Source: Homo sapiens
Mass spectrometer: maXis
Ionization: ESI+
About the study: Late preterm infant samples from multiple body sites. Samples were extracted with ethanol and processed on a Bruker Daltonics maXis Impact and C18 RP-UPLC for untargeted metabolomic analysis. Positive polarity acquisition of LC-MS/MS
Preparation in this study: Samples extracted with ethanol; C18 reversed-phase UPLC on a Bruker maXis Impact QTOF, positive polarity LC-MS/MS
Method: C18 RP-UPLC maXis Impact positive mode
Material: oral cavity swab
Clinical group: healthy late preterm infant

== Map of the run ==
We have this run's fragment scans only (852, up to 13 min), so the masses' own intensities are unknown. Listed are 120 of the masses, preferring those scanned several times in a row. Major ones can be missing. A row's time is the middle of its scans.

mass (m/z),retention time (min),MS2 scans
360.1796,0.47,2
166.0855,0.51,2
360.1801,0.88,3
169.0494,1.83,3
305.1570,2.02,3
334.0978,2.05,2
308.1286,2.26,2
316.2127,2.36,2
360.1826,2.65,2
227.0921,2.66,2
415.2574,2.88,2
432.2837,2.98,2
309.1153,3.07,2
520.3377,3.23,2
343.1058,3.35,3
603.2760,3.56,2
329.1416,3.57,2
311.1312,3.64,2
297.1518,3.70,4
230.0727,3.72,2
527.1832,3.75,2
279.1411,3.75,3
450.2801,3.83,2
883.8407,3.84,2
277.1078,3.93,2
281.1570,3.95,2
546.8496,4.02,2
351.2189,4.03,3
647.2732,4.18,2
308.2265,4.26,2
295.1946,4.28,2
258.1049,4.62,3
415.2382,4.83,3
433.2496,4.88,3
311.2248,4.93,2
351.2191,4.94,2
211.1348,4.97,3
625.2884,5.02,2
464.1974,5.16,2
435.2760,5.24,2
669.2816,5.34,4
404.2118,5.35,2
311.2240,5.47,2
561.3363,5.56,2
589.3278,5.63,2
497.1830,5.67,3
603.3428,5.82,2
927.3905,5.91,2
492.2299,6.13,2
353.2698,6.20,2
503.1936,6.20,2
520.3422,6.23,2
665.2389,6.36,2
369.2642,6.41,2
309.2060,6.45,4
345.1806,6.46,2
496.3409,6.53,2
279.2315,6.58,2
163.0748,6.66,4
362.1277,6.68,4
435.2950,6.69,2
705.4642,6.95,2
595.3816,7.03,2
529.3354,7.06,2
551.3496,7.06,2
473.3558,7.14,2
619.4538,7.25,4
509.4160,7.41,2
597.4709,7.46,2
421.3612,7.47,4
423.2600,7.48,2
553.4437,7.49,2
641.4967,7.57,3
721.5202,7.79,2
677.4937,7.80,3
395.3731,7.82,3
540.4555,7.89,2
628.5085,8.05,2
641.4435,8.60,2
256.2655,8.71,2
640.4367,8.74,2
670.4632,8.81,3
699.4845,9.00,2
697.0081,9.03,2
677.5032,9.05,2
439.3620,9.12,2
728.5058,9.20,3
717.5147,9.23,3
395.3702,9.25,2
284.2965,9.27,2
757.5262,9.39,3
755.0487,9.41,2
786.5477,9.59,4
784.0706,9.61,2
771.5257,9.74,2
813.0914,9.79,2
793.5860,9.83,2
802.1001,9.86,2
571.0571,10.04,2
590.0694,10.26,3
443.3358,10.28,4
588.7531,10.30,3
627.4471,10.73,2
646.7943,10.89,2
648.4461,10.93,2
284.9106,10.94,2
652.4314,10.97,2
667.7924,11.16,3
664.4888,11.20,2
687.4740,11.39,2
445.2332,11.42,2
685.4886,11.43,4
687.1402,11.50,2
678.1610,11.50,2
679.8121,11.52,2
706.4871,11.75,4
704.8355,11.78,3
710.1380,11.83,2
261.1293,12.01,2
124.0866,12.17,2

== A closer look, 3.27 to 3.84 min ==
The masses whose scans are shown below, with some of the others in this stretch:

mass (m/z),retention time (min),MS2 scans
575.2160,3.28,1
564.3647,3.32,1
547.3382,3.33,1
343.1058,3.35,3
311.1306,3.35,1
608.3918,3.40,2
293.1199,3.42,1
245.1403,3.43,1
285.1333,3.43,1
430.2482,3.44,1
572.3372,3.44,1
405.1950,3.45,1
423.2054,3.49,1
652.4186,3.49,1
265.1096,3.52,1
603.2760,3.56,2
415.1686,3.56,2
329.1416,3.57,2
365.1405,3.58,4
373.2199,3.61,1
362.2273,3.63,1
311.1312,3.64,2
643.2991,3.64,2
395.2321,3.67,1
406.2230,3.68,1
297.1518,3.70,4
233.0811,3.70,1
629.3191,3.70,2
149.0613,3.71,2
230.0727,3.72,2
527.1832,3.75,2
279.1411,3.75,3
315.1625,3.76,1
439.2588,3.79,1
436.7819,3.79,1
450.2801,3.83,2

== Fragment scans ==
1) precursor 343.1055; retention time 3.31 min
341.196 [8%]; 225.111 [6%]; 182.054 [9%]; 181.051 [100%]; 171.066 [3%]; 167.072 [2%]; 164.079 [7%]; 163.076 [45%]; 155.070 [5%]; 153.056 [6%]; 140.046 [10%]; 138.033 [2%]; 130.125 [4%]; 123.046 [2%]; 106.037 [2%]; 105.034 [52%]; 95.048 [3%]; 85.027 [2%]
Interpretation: Tentatively COc1cc(C(=O)OCC2OC(O)C(O)C(O)C2O)cc(OC)c1O or a related isomer (C15H20O10, [M+H-H2O]+).
Peak assignments: 225.111: C12H17O4+ loss of C3H2O5; 181.051: C9H9O4+ loss of C6H10O5; 163.076: C10H11O2+ loss of C5H8O7; 155.070: C8H11O3+ loss of C7H8O6; 153.056: C8H9O3+ loss of C7H10O6; 105.034: C7H5O+
Candidates for C15H20O10 [M+H-H2O]+, with the chance of each: COc1cc(C(=O)OCC2OC(O)C(O)C(O)C2O)cc(OC)c1O: 0.30; Benzoic acid + 1O, 2MeO, O-Hex, COc1cc(C(=O)OC2OC(CO)C(O)C(O)C2O)cc(OC)c1O: 0.08; COc1cc(C(=O)OC2C(O)OC(CO)C(O)C2O)cc(OC)c1O: 0.05; COc1cc(C(=O)OC2C(O)C(O)OC(CO)C2O)cc(OC)c1O (in silico): 0.04; not listed: 0.53

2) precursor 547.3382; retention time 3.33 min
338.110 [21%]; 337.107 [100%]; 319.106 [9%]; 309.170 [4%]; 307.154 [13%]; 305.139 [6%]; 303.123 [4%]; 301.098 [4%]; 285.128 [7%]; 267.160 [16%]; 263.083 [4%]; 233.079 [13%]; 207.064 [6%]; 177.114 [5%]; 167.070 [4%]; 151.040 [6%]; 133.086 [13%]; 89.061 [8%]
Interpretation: The ion is C24H51O13+. Some main peaks are unassigned, so the spectrum may be mixed.

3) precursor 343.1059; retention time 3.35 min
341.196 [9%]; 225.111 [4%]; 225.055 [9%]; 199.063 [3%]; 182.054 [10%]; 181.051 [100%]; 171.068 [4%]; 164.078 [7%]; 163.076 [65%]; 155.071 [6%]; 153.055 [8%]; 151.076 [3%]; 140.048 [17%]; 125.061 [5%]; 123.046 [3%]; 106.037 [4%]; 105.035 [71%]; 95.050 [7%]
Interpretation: Tentatively COc1cc(C(=O)OCC2OC(O)C(O)C(O)C2O)cc(OC)c1O or a related isomer (C15H20O10, [M+H-H2O]+).
Peak assignments: 225.111: C12H17O4+ loss of C3H2O5; 225.055: C14H9O3+; 181.051: C9H9O4+ loss of C6H10O5; 163.076: C10H11O2+ loss of C5H8O7; 155.071: C8H11O3+ loss of C7H8O6; 153.055: C8H9O3+ loss of C7H10O6; 125.061: C7H9O2+; 105.035: C7H5O+; 95.050: C6H7O+
Candidates for C15H20O10 [M+H-H2O]+, with the chance of each: COc1cc(C(=O)OCC2OC(O)C(O)C(O)C2O)cc(OC)c1O: 0.30; Benzoic acid + 1O, 2MeO, O-Hex, COc1cc(C(=O)OC2OC(CO)C(O)C(O)C2O)cc(OC)c1O: 0.08; COc1cc(C(=O)OC2C(O)OC(CO)C(O)C2O)cc(OC)c1O: 0.05; COc1cc(C(=O)OC2C(O)C(O)OC(CO)C2O)cc(OC)c1O (in silico): 0.04; not listed: 0.53

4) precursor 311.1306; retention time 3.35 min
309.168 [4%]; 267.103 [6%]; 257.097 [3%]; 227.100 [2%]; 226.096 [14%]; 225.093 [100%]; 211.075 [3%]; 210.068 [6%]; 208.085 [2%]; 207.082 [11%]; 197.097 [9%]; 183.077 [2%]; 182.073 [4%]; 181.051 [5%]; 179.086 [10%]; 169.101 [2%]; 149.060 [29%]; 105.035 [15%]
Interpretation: Tentative composition C19H19O4+. This scan alone may not settle the call.
Peak assignments: 267.103: C17H15O3+ loss of C2H4O; 225.093: C15H13O2+ loss of C4H6O2; 207.082: C15H11O+ loss of C4H8O3; 197.097: C14H13O+ loss of C5H6O3; 181.051: C9H9O4+ loss of C10H10; 179.086: C14H11+ loss of C5H8O4; 149.060: C9H9O2+ loss of C10H10O2; 105.035: C7H5O+

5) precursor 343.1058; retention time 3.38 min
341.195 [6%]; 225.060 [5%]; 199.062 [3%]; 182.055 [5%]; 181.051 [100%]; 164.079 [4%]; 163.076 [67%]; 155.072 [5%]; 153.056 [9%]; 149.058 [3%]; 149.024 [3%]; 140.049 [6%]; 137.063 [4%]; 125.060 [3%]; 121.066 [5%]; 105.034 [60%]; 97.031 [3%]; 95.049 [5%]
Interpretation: Tentatively COc1cc(C(=O)OCC2OC(O)C(O)C(O)C2O)cc(OC)c1O or a related isomer (C15H20O10, [M+H-H2O]+).
Peak assignments: 225.060: C7H13O8+ loss of C8H6O; 181.051: C9H9O4+ loss of C6H10O5; 163.076: C10H11O2+ loss of C5H8O7; 155.072: C8H11O3+ loss of C7H8O6; 153.056: C8H9O3+ loss of C7H10O6; 121.066: C8H9O+; 105.034: C7H5O+; 95.049: C6H7O+
Candidates for C15H20O10 [M+H-H2O]+, with the chance of each: COc1cc(C(=O)OCC2OC(O)C(O)C(O)C2O)cc(OC)c1O: 0.30; Benzoic acid + 1O, 2MeO, O-Hex, COc1cc(C(=O)OC2OC(CO)C(O)C(O)C2O)cc(OC)c1O: 0.08; COc1cc(C(=O)OC2C(O)OC(CO)C(O)C2O)cc(OC)c1O: 0.05; COc1cc(C(=O)OC2C(O)C(O)OC(CO)C2O)cc(OC)c1O (in silico): 0.04; not listed: 0.53

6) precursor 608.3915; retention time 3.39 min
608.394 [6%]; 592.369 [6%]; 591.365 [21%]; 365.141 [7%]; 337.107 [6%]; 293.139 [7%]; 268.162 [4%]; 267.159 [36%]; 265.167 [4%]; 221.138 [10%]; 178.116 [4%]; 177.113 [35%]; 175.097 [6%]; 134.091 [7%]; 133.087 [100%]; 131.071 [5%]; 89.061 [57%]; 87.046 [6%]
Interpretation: [M+NH4]+ of C26H54O14; best candidate, uncertain: HO-PEG13-OH, OCCOCCOCCOCCOCCOCCOCCOCCOCCOCCOCCOCCOCCO. Likely class: Organooxygen compounds.
Peak assignments: 591.365: C26H55O14+ loss of NH3; 293.139: C16H21O5+; 267.159: C15H23O4+; 265.167: C12H25O6+; 221.138: C10H21O5+; 177.113: C8H17O4+; 175.097: C8H15O4+; 133.087: C6H13O3+; 131.071: C6H11O3+; 89.061: C4H9O2+; 87.046: C4H7O2+
Candidates for C26H54O14 [M+NH4]+, with the chance of each: HO-PEG13-OH, OCCOCCOCCOCCOCCOCCOCCOCCOCCOCCOCCOCCOCCO: 0.61; not listed: 0.39

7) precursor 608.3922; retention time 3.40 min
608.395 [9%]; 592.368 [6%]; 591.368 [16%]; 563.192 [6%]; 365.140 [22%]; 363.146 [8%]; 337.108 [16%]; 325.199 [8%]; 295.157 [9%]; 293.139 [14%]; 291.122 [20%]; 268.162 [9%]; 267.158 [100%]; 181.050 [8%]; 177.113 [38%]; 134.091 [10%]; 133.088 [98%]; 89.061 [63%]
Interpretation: [M+NH4]+ of C26H54O14; best candidate, uncertain: HO-PEG13-OH, OCCOCCOCCOCCOCCOCCOCCOCCOCCOCCOCCOCCOCCO.
Peak assignments: 363.146: C12H27O12+; 325.199: C18H29O5+; 293.139: C16H21O5+; 291.122: C16H19O5+; 267.158: C15H23O4+; 181.050: C9H9O4+; 177.113: C8H17O4+; 133.088: C6H13O3+; 89.061: C4H9O2+
Candidates for C26H54O14 [M+NH4]+, with the chance of each: HO-PEG13-OH, OCCOCCOCCOCCOCCOCCOCCOCCOCCOCCOCCOCCOCCO: 0.65; not listed: 0.35

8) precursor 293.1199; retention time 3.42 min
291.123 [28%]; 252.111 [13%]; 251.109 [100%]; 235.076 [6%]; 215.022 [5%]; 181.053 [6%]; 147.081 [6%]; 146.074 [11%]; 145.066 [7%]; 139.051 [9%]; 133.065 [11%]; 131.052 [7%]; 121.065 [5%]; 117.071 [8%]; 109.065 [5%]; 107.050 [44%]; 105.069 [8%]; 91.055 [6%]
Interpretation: Tentative composition C19H17O3+. This scan alone may not settle the call.
Peak assignments: 251.109: C17H15O2+ loss of C2H2O; 235.076: C16H11O2+ loss of C3H6O; 147.081: C10H11O+ loss of C9H6O2; 145.066: C10H9O+ loss of C9H8O2; 133.065: C9H9O+ loss of C10H8O2; 121.065: C8H9O+ loss of C11H8O2; 117.071: C9H9+ loss of C10H8O3; 109.065: C7H9O+ loss of C12H8O2; 107.050: C7H7O+ loss of C12H10O2; 105.069: C8H9+ loss of C11H8O3; 91.055: C7H7+

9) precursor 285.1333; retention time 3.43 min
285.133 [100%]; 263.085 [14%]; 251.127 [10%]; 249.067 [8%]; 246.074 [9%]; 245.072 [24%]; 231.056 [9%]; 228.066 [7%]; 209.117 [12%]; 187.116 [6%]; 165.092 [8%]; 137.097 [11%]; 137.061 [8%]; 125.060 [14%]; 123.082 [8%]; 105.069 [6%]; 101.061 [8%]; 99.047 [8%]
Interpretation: The ion is C12H22NaO6+. This ion alone may not settle the call.

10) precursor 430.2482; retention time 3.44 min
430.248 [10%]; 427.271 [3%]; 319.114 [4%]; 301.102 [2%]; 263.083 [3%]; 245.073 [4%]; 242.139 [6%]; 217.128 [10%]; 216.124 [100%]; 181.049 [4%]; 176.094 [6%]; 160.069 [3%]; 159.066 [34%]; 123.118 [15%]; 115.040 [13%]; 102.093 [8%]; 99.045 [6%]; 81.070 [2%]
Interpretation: [M+H]+ of C21H35NO8, probably COC(=O)CCC(=O)OCCN1C(C)(C)CC(OC(=O)CCC(=O)OC)CC1(C)C. Likely class: Carboxylic acids and derivatives.
Peak assignments: 430.248: C21H36NO8+ precursor; 242.139: C12H20NO4+ loss of C9H16O4; 216.124: C10H18NO4+; 181.049: C9H9O4+; 159.066: C7H11O4+ (*CCOC(=O)CCC(=O)OC); 123.118: C9H15+; 115.040: C5H7O3+ (*C(=O)CCC(=O)OC); 102.093: C5H12NO+; 99.045: C5H7O2+
Candidates for C21H35NO8 [M+H]+, with the chance of each: COC(=O)CCC(=O)OCCN1C(C)(C)CC(OC(=O)CCC(=O)OC)CC1(C)C: 0.78; not listed: 0.22

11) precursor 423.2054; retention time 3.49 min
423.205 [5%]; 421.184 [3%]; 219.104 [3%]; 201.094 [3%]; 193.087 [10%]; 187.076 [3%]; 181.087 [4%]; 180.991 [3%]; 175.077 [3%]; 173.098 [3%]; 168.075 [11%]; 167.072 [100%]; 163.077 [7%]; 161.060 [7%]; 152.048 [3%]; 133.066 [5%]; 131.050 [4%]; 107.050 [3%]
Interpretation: [M+H]+ of C22H30O8; best candidate, uncertain: 5,5'-Dimethoxysecoisolariciresinol, COc1cc(CC(CO)C(CO)Cc2cc(OC)c(O)c(OC)c2)cc(OC)c1O. This scan alone may not settle the call.
Peak assignments: 423.205: C22H31O8+ precursor; 193.087: C11H13O3+; 167.072: C9H11O3+; 163.077: C10H11O2+; 161.060: C10H9O2+; 133.066: C9H9O+; 131.050: C9H7O+
Candidates for C22H30O8 [M+H]+, with the chance of each: 5,5'-Dimethoxysecoisolariciresinol, COc1cc(CC(CO)C(CO)Cc2cc(OC)c(O)c(OC)c2)cc(OC)c1O: 0.52; COc1cc(CC(O)C(O)CC(O)CCc2cc(OC)c(O)c(OC)c2)ccc1O: 0.03; not listed: 0.45

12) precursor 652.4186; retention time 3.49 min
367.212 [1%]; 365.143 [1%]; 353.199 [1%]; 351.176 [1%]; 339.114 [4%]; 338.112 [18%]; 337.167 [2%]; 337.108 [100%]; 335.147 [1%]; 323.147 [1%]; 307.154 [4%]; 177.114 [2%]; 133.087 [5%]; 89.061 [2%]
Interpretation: Tentative composition C28H62NO15+.

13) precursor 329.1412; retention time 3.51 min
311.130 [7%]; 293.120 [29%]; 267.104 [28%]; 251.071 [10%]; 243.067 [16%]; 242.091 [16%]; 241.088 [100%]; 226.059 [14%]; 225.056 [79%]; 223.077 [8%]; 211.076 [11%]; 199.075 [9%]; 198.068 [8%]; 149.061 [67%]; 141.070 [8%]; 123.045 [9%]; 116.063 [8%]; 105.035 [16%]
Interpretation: Likely formula C19H20O5 ([M+H]+, ion C19H21O5+). This scan alone may not settle the call.
Peak assignments: 311.130: C19H19O4+ loss of H2O; 293.120: C19H17O3+ loss of 2 H2O; 267.104: C17H15O3+ loss of C2H6O2; 251.071: C16H11O3+; 243.067: C14H11O4+ loss of C5H10O; 241.088: C15H13O3+ loss of C4H8O2; 225.056: C14H9O3+ loss of C5H12O2; 223.077: C15H11O2+ loss of C4H10O3; 211.076: C14H11O2+ loss of C5H10O3; 199.075: C13H11O2+ loss of C6H10O3; 149.061: C9H9O2+ loss of C10H12O3; 141.070: C11H9+ loss of C8H12O5; 123.045: C7H7O2+; 105.035: C7H5O+
Candidates for C19H20O5 [M+H]+, with the chance of each: O=C1CCc2ccc(O)c(c2)-c2cc(ccc2O)CC(O)C(O)C1: 0.09; Casuarinondiol, O=C1CCC(O)Cc2ccc(O)c(c2)-c2cc(ccc2O)CC1O: 0.06; O=C1CCc2ccc(O)c(c2)-c2cc(ccc2O)CC(O)CC1O: 0.05; not listed: 0.80

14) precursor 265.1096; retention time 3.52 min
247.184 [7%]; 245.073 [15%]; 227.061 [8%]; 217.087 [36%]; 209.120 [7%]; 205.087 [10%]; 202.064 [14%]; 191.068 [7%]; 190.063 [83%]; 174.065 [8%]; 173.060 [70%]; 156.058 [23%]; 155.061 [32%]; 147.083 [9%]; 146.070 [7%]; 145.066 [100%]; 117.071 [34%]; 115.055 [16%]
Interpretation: Tentative composition C14H17O5+. This scan alone may not settle the call.
Peak assignments: 217.087: C13H13O3+ loss of CH4O2; 209.120: C12H17O3+ loss of C2O2; 205.087: C12H13O3+ loss of C2H4O2; 173.060: C11H9O2+ loss of C3H8O3; 145.066: C10H9O+ loss of C4H8O4; 117.071: C9H9+ loss of C5H8O5; 115.055: C9H7+ loss of C5H10O5

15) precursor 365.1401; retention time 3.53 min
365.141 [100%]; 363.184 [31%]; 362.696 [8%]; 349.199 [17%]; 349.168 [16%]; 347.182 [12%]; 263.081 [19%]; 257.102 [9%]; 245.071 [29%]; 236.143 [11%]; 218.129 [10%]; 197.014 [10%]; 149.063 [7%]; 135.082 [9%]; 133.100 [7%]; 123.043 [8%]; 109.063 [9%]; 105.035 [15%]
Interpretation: Tentative composition C20H22NaO5+. This scan alone may not settle the call.

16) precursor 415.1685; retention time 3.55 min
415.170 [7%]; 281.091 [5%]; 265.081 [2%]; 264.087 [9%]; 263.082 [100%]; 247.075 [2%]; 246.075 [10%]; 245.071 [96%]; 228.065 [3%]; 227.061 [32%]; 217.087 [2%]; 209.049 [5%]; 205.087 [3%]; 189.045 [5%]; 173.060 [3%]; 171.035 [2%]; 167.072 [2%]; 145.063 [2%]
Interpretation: Tentative composition C30H23O2+. May be an in-source fragment. Some main peaks are unassigned, so the spectrum may be mixed.

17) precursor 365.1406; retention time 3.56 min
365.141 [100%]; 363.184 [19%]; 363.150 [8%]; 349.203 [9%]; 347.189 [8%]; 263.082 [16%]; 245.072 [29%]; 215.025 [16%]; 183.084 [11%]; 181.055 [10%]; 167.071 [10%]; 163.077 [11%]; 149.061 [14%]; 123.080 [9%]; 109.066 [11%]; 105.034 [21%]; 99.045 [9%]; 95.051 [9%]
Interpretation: Tentative composition C20H22NaO5+. This scan alone may not settle the call.

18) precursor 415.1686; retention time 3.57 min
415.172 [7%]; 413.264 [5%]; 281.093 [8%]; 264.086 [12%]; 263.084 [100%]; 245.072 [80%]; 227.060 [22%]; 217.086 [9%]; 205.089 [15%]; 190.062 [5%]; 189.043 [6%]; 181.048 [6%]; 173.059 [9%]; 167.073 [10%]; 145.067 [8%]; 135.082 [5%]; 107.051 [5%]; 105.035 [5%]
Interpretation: Likely metal adduct ion.

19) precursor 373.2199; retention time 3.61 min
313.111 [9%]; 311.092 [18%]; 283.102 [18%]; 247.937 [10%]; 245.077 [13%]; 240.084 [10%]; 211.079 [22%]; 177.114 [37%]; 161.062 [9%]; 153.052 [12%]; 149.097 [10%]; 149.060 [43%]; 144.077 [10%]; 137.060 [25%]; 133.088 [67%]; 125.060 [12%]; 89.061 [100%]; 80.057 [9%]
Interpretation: Likely formula C19H32O7 ([M+H]+, ion C19H33O7+). Likely class: Fatty Acyls. This scan alone may not settle the call.
Peak assignments: 177.114: C8H17O4+ loss of C11H16O3; 161.062: C10H9O2+; 149.097: C10H13O+; 149.060: C9H9O2+; 137.060: C8H9O2+; 133.088: C6H13O3+; 125.060: C7H9O2+; 89.061: C4H9O2+

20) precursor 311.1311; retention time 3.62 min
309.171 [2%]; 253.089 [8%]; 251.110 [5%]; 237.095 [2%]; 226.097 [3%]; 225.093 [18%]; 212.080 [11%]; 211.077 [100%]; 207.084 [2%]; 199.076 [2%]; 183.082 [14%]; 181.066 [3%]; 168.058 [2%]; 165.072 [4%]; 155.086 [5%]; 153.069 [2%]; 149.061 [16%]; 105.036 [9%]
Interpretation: Comes out with scan 13, and the two masses fit one molecule, C19H20O5, as [M+H]+ there and [M+H-H2O]+ here. Going by this scan only: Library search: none. Ranked ion formulas (unconfirmed): C16H23O4S+ 0.28.

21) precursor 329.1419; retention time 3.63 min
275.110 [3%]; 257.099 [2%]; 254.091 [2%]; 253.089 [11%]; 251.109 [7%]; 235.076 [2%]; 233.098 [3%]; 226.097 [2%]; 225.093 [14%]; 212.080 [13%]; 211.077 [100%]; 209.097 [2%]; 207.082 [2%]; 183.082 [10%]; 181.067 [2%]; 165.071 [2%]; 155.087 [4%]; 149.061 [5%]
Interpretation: Tentative composition C19H21O5+. This scan alone may not settle the call.
Peak assignments: 253.089: C16H13O3+ loss of C3H8O2; 251.109: C17H15O2+ loss of C2H6O3; 225.093: C15H13O2+ loss of C4H8O3; 211.077: C14H11O2+ loss of C5H10O3; 183.082: C13H11O+ loss of C6H10O4; 149.061: C9H9O2+ loss of C10H12O3
Candidates for C19H20O5 [M+H]+, with the chance of each: O=C1CCc2ccc(O)c(c2)-c2cc(ccc2O)CC(O)C(O)C1: 0.06; Casuarinondiol, O=C1CCC(O)Cc2ccc(O)c(c2)-c2cc(ccc2O)CC1O: 0.04; O=C1CCc2ccc(O)c(c2)-c2cc(ccc2O)CC(O)CC1O: 0.03; not listed: 0.87

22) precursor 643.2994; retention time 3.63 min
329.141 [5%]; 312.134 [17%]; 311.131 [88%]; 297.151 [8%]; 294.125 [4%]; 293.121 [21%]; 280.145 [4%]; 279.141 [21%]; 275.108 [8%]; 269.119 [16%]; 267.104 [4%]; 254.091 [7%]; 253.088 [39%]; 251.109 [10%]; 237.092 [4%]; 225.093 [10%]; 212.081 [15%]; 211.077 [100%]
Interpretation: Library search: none. Ranked ion formulas (unconfirmed): C31H47O14+ 0.11.

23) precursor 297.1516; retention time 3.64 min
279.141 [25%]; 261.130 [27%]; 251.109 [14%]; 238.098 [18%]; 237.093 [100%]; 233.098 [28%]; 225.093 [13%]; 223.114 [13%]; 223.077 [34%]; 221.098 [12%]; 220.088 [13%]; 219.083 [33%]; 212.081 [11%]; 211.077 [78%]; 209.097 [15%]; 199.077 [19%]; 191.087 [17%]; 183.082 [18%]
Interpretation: Likely metal adduct ion.

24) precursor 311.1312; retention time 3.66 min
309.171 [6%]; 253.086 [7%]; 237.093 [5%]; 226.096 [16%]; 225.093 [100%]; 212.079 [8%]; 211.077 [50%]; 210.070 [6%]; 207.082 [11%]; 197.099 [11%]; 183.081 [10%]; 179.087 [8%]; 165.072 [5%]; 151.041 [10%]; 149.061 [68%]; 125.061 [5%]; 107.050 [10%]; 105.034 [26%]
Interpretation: Appears at about the same time as scan 13, and together they fit one molecule, C19H20O5, as [M+H]+ there and [M+H-H2O]+ here. So this ion is probably C19H19O4+.
Peak assignments: 253.086: C16H13O3+ loss of C3H6O; 237.093: C16H13O2+ loss of C3H6O2; 225.093: C15H13O2+ loss of C4H6O2; 211.077: C14H11O2+ loss of C5H8O2; 207.082: C15H11O+ loss of C4H8O3; 183.081: C13H11O+ loss of C6H8O3; 179.087: C14H11+ loss of C5H8O4; 165.072: C13H9+ loss of C6H10O4; 151.041: C8H7O3+ loss of C11H12O; 149.061: C9H9O2+ loss of C10H10O2; 125.061: C7H9O2+ loss of C12H10O2; 107.050: C7H7O+; 105.034: C7H5O+

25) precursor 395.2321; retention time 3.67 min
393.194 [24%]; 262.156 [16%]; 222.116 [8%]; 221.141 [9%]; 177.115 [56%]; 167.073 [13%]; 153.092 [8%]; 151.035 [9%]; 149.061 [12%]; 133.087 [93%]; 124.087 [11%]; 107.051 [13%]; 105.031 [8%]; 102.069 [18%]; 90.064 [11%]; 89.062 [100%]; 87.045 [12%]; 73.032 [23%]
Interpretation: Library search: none. Formula: undetermined. Low-mass fragments fit 89.062 C4H9O2+, 87.045 C4H7O2+.

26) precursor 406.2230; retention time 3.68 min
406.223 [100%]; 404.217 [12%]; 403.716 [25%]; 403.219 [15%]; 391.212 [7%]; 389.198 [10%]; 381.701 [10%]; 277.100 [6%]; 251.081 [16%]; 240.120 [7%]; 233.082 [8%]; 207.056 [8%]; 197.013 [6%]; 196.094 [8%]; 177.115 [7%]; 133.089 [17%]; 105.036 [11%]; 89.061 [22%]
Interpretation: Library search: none. Formula: undetermined. Mass differences fit NH3 to 389.198. Low-mass fragments fit 89.061 C4H9O2+.

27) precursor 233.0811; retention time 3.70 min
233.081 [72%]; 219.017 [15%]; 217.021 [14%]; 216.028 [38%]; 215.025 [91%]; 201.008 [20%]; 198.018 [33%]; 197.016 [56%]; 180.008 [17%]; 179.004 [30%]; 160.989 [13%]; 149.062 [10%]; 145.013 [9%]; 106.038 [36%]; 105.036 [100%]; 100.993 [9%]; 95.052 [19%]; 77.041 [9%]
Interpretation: The ion is C11H14NaO4+. This ion alone may not settle the call. Some main peaks are unassigned, so the spectrum may be mixed.

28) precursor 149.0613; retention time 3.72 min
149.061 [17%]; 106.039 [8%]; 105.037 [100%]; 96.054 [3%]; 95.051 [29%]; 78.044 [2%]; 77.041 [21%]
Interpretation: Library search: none. Ranked ion formulas (unconfirmed): C6H13O2S+ 0.35. Low-mass fragments fit 95.051 C6H7O+.

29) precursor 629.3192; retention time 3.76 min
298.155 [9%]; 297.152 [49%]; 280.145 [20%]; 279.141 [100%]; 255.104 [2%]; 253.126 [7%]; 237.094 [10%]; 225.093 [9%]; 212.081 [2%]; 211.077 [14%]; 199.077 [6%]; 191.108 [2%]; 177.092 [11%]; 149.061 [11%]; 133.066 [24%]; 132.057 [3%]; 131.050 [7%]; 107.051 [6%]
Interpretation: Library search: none. Ranked ion formulas (unconfirmed): C31H49O13+ 0.15.

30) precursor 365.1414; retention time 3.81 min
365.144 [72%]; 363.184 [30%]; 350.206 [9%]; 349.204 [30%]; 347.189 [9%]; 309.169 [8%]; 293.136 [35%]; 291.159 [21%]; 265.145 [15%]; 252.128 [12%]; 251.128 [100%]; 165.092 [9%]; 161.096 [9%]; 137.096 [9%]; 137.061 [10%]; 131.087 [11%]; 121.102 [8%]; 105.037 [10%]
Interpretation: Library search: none. Formula: undetermined. Low-mass fragments fit 121.102 C9H13+.

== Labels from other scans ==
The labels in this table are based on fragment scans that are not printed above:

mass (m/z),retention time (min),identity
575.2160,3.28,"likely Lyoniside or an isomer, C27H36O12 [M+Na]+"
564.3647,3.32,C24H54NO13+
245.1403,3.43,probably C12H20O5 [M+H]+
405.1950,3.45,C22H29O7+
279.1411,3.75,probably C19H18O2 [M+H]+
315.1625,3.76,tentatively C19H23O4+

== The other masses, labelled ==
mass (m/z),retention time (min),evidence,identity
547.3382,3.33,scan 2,probably C24H51O13+ (the spectrum may be mixed)
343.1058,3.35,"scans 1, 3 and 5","tentatively COc1cc(C(=O)OCC2OC(O)C(O)C(O)C2O)cc(OC)c1O or an isomer, C15H20O10 [M+H-H2O]+"
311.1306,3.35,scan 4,tentatively C19H19O4+
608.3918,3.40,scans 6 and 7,"tentatively HO-PEG13-OH, C26H54O14 [M+NH4]+, usually a lab contaminant"
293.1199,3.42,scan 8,tentatively C19H17O3+
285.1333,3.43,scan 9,probably C12H22NaO6+
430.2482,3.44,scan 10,"likely COC(=O)CCC(=O)OCCN1C(C)(C)CC(OC(=O)CCC(=O)OC)CC1(C)C, C21H35NO8 [M+H]+, usually a lab contaminant"
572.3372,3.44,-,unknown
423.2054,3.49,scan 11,"tentatively 5,5'-Dimethoxysecoisolariciresinol, C22H30O8 [M+H]+"
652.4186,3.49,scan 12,tentatively C28H62NO15+
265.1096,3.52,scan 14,tentatively C14H17O5+
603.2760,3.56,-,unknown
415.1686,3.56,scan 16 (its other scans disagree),tentatively C30H23O2+ (the spectrum may be mixed)
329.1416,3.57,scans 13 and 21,probably C19H20O5 [M+H]+
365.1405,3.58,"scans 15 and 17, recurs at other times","tentatively C20H22NaO5+ (perhaps background, or a peak's tail)"
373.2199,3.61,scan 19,probably C19H32O7 [M+H]+
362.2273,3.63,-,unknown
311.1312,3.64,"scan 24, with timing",probably [M+H-H2O]+ of the molecule that gives 329.1416 (C19H20O5)
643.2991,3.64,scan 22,unknown
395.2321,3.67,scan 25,unknown
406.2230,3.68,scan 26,unknown
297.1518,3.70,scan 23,probably a metal adduct ion
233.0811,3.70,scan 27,probably C11H14NaO4+ (the spectrum may be mixed)
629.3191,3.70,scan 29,unknown
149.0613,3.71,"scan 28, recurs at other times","unknown (perhaps background, or a peak's tail)"
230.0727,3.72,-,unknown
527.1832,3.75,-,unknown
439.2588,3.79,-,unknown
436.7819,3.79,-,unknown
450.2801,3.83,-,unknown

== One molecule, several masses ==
- At 3.57 min, 2 masses probably come from one molecule, C19H20O5: 329.1416 [M+H]+ and 311.1312 [M+H-H2O]+.